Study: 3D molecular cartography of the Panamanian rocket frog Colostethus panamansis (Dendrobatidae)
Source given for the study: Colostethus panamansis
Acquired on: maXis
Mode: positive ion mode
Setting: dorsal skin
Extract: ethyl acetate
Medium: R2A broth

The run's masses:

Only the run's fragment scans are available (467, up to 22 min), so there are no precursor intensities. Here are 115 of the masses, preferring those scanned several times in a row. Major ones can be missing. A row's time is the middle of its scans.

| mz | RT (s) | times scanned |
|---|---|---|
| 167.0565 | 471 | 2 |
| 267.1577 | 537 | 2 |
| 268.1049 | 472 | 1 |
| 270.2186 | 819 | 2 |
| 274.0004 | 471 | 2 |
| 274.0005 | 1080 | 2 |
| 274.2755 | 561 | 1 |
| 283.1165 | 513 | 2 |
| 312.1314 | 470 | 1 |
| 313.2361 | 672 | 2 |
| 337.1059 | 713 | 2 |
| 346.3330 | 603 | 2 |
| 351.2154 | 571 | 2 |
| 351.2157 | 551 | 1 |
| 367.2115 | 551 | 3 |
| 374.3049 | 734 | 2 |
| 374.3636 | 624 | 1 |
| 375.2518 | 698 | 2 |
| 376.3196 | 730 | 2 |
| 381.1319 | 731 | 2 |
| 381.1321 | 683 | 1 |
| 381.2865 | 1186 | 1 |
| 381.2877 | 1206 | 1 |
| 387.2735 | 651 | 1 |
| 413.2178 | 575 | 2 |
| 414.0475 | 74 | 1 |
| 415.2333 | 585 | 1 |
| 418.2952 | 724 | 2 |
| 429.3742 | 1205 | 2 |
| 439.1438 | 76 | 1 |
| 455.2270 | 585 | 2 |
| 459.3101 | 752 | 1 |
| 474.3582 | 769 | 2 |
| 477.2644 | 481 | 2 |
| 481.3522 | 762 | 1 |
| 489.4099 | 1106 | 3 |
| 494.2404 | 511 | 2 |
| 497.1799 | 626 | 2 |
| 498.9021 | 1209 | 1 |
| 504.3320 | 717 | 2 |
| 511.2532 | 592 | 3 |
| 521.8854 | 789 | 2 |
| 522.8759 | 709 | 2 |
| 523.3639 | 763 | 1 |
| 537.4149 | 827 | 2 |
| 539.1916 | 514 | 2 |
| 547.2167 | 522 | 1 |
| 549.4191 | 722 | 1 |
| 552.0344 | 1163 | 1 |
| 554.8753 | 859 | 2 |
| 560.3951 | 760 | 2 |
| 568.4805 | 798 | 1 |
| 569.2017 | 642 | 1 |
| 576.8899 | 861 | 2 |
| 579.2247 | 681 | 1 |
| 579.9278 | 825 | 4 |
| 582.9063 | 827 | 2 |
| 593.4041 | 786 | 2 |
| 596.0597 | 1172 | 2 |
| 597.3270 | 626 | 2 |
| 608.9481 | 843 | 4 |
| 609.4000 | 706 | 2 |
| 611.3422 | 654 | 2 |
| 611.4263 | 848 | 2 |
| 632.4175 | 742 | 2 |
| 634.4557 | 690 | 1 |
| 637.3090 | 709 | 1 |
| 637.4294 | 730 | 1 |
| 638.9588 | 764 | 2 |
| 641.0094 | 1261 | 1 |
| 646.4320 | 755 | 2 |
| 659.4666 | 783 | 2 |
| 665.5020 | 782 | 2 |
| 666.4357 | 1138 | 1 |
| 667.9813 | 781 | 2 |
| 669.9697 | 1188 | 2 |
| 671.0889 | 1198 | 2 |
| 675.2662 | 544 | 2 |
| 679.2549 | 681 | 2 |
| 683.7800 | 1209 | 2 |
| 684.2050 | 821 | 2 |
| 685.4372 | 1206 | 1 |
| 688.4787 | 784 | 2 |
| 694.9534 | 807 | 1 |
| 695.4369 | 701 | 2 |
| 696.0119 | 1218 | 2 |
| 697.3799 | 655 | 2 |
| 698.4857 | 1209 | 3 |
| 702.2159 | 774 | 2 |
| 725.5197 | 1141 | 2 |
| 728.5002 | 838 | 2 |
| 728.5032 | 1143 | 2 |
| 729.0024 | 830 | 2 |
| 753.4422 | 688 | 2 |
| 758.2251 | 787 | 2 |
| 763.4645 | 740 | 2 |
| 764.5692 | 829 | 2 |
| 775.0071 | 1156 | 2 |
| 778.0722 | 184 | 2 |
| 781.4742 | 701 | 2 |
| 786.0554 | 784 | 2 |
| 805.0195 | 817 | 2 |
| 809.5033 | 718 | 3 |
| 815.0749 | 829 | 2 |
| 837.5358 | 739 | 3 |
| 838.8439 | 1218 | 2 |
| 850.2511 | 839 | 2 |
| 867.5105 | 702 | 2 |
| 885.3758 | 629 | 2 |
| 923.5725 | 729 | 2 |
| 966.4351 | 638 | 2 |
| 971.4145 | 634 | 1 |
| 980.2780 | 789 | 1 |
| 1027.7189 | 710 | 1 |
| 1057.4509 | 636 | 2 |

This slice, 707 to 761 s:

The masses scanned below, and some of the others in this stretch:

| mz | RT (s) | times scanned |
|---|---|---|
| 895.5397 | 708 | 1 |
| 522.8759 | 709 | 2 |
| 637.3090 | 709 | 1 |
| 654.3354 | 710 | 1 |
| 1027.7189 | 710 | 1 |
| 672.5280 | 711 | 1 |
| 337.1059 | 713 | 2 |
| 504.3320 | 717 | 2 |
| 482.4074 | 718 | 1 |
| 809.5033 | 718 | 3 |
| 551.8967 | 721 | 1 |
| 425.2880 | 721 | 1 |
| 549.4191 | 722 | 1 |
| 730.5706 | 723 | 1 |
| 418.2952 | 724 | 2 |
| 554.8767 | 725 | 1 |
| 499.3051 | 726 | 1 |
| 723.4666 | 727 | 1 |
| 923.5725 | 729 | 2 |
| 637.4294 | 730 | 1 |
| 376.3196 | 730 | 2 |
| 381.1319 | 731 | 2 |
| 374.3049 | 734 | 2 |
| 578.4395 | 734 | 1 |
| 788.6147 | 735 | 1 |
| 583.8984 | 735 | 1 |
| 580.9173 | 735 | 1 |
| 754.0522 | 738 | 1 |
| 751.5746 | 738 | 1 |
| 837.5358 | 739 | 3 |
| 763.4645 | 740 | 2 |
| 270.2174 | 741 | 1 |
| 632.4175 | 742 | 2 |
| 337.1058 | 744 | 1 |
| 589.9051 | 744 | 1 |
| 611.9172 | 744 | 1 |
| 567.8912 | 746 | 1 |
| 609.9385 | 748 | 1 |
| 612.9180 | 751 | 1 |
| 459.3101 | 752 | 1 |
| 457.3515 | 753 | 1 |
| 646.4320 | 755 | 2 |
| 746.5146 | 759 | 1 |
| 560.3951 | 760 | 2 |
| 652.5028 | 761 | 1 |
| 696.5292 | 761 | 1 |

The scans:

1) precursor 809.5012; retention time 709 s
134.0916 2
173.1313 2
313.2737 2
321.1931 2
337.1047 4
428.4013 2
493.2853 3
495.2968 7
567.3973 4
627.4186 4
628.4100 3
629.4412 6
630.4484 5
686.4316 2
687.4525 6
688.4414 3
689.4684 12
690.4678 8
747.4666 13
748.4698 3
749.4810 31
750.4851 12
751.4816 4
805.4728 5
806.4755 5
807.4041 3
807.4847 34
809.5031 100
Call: Mass differences fit C2H4O2 to 749.4810, C6H12O6 to 629.4412.

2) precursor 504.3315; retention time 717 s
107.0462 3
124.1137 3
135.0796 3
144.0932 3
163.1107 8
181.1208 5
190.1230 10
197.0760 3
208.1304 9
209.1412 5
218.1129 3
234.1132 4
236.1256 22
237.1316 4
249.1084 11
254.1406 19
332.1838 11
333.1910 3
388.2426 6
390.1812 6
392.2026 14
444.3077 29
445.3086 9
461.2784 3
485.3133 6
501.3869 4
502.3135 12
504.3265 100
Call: Tentative composition C27H47NNaO6+. This scan alone may not settle the call.
Peak formulas, by exact mass:
504.3265 = C27H47NNaO6+ precursor
444.3077 = C25H43NNaO4+ (C2H4O2 lost)
392.2026 = C19H31NNaO6+
388.2426 = C21H35NNaO4+
332.1838 = C17H27NNaO4+
254.1406 = C13H20NO4+
249.1084 = C12H18NaO4+
234.1132 = C13H16NO3+
218.1129 = C11H17NNaO2+
208.1304 = C10H19NNaO2+
190.1230 = C12H16NO+
124.1137 = C8H14N+
107.0462 = C5H8NaO+

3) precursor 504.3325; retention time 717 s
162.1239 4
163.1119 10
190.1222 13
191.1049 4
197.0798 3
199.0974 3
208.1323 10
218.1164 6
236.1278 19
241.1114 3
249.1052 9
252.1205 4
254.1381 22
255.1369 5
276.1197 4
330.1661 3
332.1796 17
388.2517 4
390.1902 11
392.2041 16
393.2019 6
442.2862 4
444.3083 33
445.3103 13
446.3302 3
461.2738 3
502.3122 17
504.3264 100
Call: Tentative composition C27H47NNaO6+.
Peak formulas, by exact mass:
504.3264 = C27H47NNaO6+ precursor
446.3302 = C27H44NO4+
444.3083 = C25H43NNaO4+ (C2H4O2 lost)
392.2041 = C19H31NNaO6+
390.1902 = C19H29NNaO6+
332.1796 = C17H27NNaO4+
330.1661 = C17H25NNaO4+
276.1197 = C13H19NNaO4+
199.0974 = C10H15O4+
163.1119 = C11H15O+
162.1239 = C9H17NNa+

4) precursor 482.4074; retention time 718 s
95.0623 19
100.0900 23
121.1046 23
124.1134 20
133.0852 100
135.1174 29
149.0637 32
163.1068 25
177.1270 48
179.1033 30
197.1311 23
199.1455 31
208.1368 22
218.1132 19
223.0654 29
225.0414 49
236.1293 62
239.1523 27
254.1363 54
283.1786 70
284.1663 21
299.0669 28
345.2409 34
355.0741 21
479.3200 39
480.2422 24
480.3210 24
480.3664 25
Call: Small ions: 135.1174 C10H15+, 124.1134 C8H14N+.

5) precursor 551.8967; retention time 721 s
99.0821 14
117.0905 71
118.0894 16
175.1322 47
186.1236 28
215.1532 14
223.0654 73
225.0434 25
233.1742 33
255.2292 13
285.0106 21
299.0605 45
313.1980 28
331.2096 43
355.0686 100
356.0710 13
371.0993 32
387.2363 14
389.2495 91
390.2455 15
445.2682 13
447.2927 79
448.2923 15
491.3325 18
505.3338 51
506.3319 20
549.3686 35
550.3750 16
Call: Likely siloxane background ion.

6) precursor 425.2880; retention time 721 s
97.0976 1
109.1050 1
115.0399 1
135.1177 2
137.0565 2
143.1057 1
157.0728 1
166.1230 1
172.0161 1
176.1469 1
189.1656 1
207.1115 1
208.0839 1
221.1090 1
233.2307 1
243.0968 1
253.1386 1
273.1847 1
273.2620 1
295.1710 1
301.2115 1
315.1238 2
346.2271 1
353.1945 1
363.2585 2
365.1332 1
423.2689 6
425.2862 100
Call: Small ions: 135.1177 C10H15+.

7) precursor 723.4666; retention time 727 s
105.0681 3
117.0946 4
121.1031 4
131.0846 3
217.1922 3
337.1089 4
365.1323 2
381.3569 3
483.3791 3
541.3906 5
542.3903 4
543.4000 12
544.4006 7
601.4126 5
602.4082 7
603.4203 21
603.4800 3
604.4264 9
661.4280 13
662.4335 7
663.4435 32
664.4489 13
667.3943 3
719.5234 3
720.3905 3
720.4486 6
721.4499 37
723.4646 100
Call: Mass differences fit C2H4O2 to 663.4435, C6H12O6 to 543.4000. Small ions: 121.1031 C9H13+. Formula candidates: C40H67O11+ 0.30.

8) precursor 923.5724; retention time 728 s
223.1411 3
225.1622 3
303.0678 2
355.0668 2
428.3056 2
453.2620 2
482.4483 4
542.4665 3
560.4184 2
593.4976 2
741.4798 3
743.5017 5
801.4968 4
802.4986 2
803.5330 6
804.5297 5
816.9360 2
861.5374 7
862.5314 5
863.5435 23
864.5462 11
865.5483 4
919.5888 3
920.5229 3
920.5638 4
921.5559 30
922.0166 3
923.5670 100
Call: Mass differences fit C2H4O2 to 863.5435, C6H12O6 to 743.5017.

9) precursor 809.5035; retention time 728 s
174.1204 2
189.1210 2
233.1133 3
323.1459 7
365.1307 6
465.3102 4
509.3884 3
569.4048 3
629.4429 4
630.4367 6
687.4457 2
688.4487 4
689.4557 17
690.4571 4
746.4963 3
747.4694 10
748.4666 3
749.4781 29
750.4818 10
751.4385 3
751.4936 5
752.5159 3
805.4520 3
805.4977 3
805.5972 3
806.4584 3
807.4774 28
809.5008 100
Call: Mass differences fit C2H4O2 to 749.4781, C6H12O6 to 629.4429.

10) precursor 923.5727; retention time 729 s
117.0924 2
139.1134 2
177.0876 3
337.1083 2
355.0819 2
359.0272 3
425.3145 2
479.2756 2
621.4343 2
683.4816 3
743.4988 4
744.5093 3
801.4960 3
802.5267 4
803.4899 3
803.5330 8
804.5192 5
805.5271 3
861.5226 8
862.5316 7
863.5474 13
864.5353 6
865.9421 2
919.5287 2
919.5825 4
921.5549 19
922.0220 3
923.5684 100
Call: Mass differences fit C2H4O2 to 863.5474. Small ions: 139.1134 C9H15O+.

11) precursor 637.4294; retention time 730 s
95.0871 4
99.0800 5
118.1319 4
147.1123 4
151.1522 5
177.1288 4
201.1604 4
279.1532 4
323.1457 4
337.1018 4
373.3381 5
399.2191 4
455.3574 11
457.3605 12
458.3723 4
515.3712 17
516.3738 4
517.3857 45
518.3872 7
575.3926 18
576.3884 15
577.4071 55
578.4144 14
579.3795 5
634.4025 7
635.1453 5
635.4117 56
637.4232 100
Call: Tentative composition C34H62NaO9+.
Peak formulas, by exact mass:
637.4232 = C34H62NaO9+ precursor
577.4071 = C32H58NaO7+ (C2H4O2 lost)
457.3605 = C28H50NaO3+
177.1288 = C12H17O+
99.0800 = C6H11O+
95.0871 = C7H11+

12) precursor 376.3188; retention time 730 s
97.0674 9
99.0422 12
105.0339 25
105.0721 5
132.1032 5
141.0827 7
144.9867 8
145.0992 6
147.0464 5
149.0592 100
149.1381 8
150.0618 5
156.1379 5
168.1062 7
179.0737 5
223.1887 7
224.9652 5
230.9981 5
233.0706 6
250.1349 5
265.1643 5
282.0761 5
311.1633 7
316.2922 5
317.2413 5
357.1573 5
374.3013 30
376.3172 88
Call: Tentative composition C24H42NO2+.
Peak formulas, by exact mass:
376.3172 = C24H42NO2+ precursor
156.1379 = C9H18NO+
149.0592 = C9H9O2+
132.1032 = C6H14NO2+
105.0339 = C7H5O+
99.0422 = C5H7O2+

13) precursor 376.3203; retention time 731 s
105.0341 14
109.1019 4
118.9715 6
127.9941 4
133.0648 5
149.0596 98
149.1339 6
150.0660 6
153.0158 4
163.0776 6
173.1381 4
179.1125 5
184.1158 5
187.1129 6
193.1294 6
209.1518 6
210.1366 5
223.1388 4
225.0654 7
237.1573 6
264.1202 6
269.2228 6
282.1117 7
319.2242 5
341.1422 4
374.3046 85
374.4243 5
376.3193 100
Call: Tentative composition C24H42NO2+.
Peak formulas, by exact mass:
376.3193 = C24H42NO2+ precursor
209.1518 = C13H21O2+
187.1129 = C13H15O+
149.1339 = C11H17+
149.0596 = C9H9O2+
133.0648 = C9H9O+
109.1019 = C8H13+
105.0341 = C7H5O+

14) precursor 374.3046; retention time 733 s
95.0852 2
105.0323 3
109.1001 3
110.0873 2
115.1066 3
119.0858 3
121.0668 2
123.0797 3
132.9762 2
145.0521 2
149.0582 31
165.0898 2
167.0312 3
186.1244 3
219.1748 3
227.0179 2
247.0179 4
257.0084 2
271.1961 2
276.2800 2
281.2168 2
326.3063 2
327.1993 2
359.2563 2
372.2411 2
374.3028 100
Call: Tentative composition C24H40NO2+.
Peak formulas, by exact mass:
374.3028 = C24H40NO2+ precursor
219.1748 = C15H23O+
165.0898 = C10H13O2+
149.0582 = C9H9O2+
123.0797 = C8H11O+
119.0858 = C9H11+
109.1001 = C8H13+
105.0323 = C7H5O+
95.0852 = C7H11+

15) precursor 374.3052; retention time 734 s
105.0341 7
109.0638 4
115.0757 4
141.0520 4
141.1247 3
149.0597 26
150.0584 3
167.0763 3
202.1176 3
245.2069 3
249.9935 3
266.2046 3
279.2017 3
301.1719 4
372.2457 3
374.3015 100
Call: Formula candidates: C24H40NO2+ 0.19.

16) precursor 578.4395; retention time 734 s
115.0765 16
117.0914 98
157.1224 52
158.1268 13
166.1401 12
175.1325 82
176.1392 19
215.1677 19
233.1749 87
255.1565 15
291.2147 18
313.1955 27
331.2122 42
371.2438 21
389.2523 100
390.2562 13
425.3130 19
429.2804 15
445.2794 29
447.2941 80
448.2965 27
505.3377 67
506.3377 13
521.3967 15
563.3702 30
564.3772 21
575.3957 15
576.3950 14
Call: Formula candidates: C34H60NO6+ 0.26.

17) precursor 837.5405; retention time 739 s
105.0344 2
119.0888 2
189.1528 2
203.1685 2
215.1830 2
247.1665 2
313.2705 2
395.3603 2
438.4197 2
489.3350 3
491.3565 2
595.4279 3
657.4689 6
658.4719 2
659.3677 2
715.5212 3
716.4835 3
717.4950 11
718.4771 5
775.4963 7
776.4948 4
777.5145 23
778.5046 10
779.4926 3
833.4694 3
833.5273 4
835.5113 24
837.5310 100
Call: Mass differences fit C2H4O2 to 777.5145.

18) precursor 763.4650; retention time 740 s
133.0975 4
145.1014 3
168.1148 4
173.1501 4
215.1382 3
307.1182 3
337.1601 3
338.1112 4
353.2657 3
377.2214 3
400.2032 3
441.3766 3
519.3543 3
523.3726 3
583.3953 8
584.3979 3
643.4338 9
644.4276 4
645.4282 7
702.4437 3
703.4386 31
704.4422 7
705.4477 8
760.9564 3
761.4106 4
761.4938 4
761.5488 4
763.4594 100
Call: Mass differences fit C2H4O2 to 703.4386, C6H12O6 to 583.3953.

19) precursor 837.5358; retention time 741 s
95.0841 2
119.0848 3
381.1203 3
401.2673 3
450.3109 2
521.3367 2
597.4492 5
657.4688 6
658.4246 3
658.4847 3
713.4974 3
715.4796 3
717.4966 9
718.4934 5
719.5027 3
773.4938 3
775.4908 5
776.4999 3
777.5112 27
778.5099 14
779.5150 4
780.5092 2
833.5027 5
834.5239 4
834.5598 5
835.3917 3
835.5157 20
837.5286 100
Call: Mass differences fit C2H4O2 to 777.5112, C6H12O6 to 657.4688.

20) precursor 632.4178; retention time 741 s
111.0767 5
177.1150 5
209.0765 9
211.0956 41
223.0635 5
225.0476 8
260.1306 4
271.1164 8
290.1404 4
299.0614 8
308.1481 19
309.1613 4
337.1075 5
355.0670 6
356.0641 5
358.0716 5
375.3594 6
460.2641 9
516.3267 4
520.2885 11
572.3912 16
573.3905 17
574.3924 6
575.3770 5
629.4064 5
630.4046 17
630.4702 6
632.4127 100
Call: Mass differences fit C2H4O2 to 572.3912.

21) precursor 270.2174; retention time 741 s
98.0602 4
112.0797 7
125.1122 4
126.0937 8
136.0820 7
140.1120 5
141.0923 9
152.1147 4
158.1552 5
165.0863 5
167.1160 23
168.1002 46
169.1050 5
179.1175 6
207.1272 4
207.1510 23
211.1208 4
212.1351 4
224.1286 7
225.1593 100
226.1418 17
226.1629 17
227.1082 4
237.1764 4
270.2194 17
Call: Tentative composition C14H28N3O2+.
Peak formulas, by exact mass:
270.2194 = C14H28N3O2+ precursor
225.1593 = C12H21N2O2+ (C2H7N lost)
207.1510 = C12H19N2O+
168.1002 = C9H14NO2+
167.1160 = C9H15N2O+
158.1552 = C9H20NO+
141.0923 = C8H13O2+
98.0602 = C5H8NO+

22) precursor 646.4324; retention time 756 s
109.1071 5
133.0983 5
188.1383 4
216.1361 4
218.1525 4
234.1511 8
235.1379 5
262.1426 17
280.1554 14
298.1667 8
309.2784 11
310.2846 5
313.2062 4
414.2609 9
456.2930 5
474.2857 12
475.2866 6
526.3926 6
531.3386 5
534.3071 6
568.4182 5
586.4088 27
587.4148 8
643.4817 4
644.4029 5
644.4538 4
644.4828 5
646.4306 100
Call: Tentative composition C35H61NNaO8+. This scan alone may not settle the call.
Peak formulas, by exact mass:
646.4306 = C35H61NNaO8+ precursor
586.4088 = C33H57NNaO6+ (C2H4O2 lost)
534.3071 = C27H45NNaO8+
474.2857 = C25H41NNaO6+
414.2609 = C23H37NNaO4+
298.1667 = C15H24NO5+
280.1554 = C15H22NO4+
234.1511 = C14H20NO2+

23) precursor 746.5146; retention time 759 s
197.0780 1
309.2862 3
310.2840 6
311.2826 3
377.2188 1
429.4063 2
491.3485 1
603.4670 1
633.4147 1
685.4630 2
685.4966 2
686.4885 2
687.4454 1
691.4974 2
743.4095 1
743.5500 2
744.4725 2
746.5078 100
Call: Mass differences fit C3H9N to 687.4454, C2H4O2 to 686.4885.

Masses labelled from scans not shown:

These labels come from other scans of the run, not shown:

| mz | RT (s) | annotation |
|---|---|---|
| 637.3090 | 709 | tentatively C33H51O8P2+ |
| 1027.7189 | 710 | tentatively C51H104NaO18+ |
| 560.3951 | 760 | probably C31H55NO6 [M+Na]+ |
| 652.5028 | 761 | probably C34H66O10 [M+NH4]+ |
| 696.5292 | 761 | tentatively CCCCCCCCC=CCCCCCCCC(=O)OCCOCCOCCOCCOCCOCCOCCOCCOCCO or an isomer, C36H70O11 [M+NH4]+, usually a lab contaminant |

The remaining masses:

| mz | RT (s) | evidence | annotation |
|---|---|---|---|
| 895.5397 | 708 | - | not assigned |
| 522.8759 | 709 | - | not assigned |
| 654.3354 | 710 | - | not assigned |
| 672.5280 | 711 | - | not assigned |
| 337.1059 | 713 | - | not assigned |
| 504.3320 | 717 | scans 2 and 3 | tentatively C27H47NNaO6+ |
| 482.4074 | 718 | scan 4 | not assigned |
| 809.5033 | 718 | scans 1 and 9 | not assigned |
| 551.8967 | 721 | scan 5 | probably a siloxane background ion |
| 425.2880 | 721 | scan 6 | not assigned |
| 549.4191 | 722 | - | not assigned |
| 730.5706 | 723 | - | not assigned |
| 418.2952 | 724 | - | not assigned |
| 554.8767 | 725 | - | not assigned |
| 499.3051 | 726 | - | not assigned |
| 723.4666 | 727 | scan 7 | not assigned |
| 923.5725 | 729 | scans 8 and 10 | not assigned |
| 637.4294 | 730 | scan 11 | tentatively C34H62NaO9+ |
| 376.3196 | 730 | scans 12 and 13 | tentatively C24H42NO2+ |
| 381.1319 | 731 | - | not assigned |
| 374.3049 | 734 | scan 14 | tentatively C24H40NO2+ |
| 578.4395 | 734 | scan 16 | not assigned |
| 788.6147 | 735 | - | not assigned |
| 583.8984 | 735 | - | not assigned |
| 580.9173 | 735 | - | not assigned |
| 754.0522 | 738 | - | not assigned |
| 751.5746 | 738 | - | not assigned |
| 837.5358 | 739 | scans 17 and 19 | not assigned |
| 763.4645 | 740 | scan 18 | not assigned |
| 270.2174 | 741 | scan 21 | tentatively C14H28N3O2+ |
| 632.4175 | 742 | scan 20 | not assigned |
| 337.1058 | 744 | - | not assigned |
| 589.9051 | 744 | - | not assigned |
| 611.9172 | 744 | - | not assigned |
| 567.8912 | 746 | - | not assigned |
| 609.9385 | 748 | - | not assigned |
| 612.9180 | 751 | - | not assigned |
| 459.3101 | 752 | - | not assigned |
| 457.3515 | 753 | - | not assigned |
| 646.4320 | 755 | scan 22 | tentatively C35H61NNaO8+ |
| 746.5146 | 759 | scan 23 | not assigned |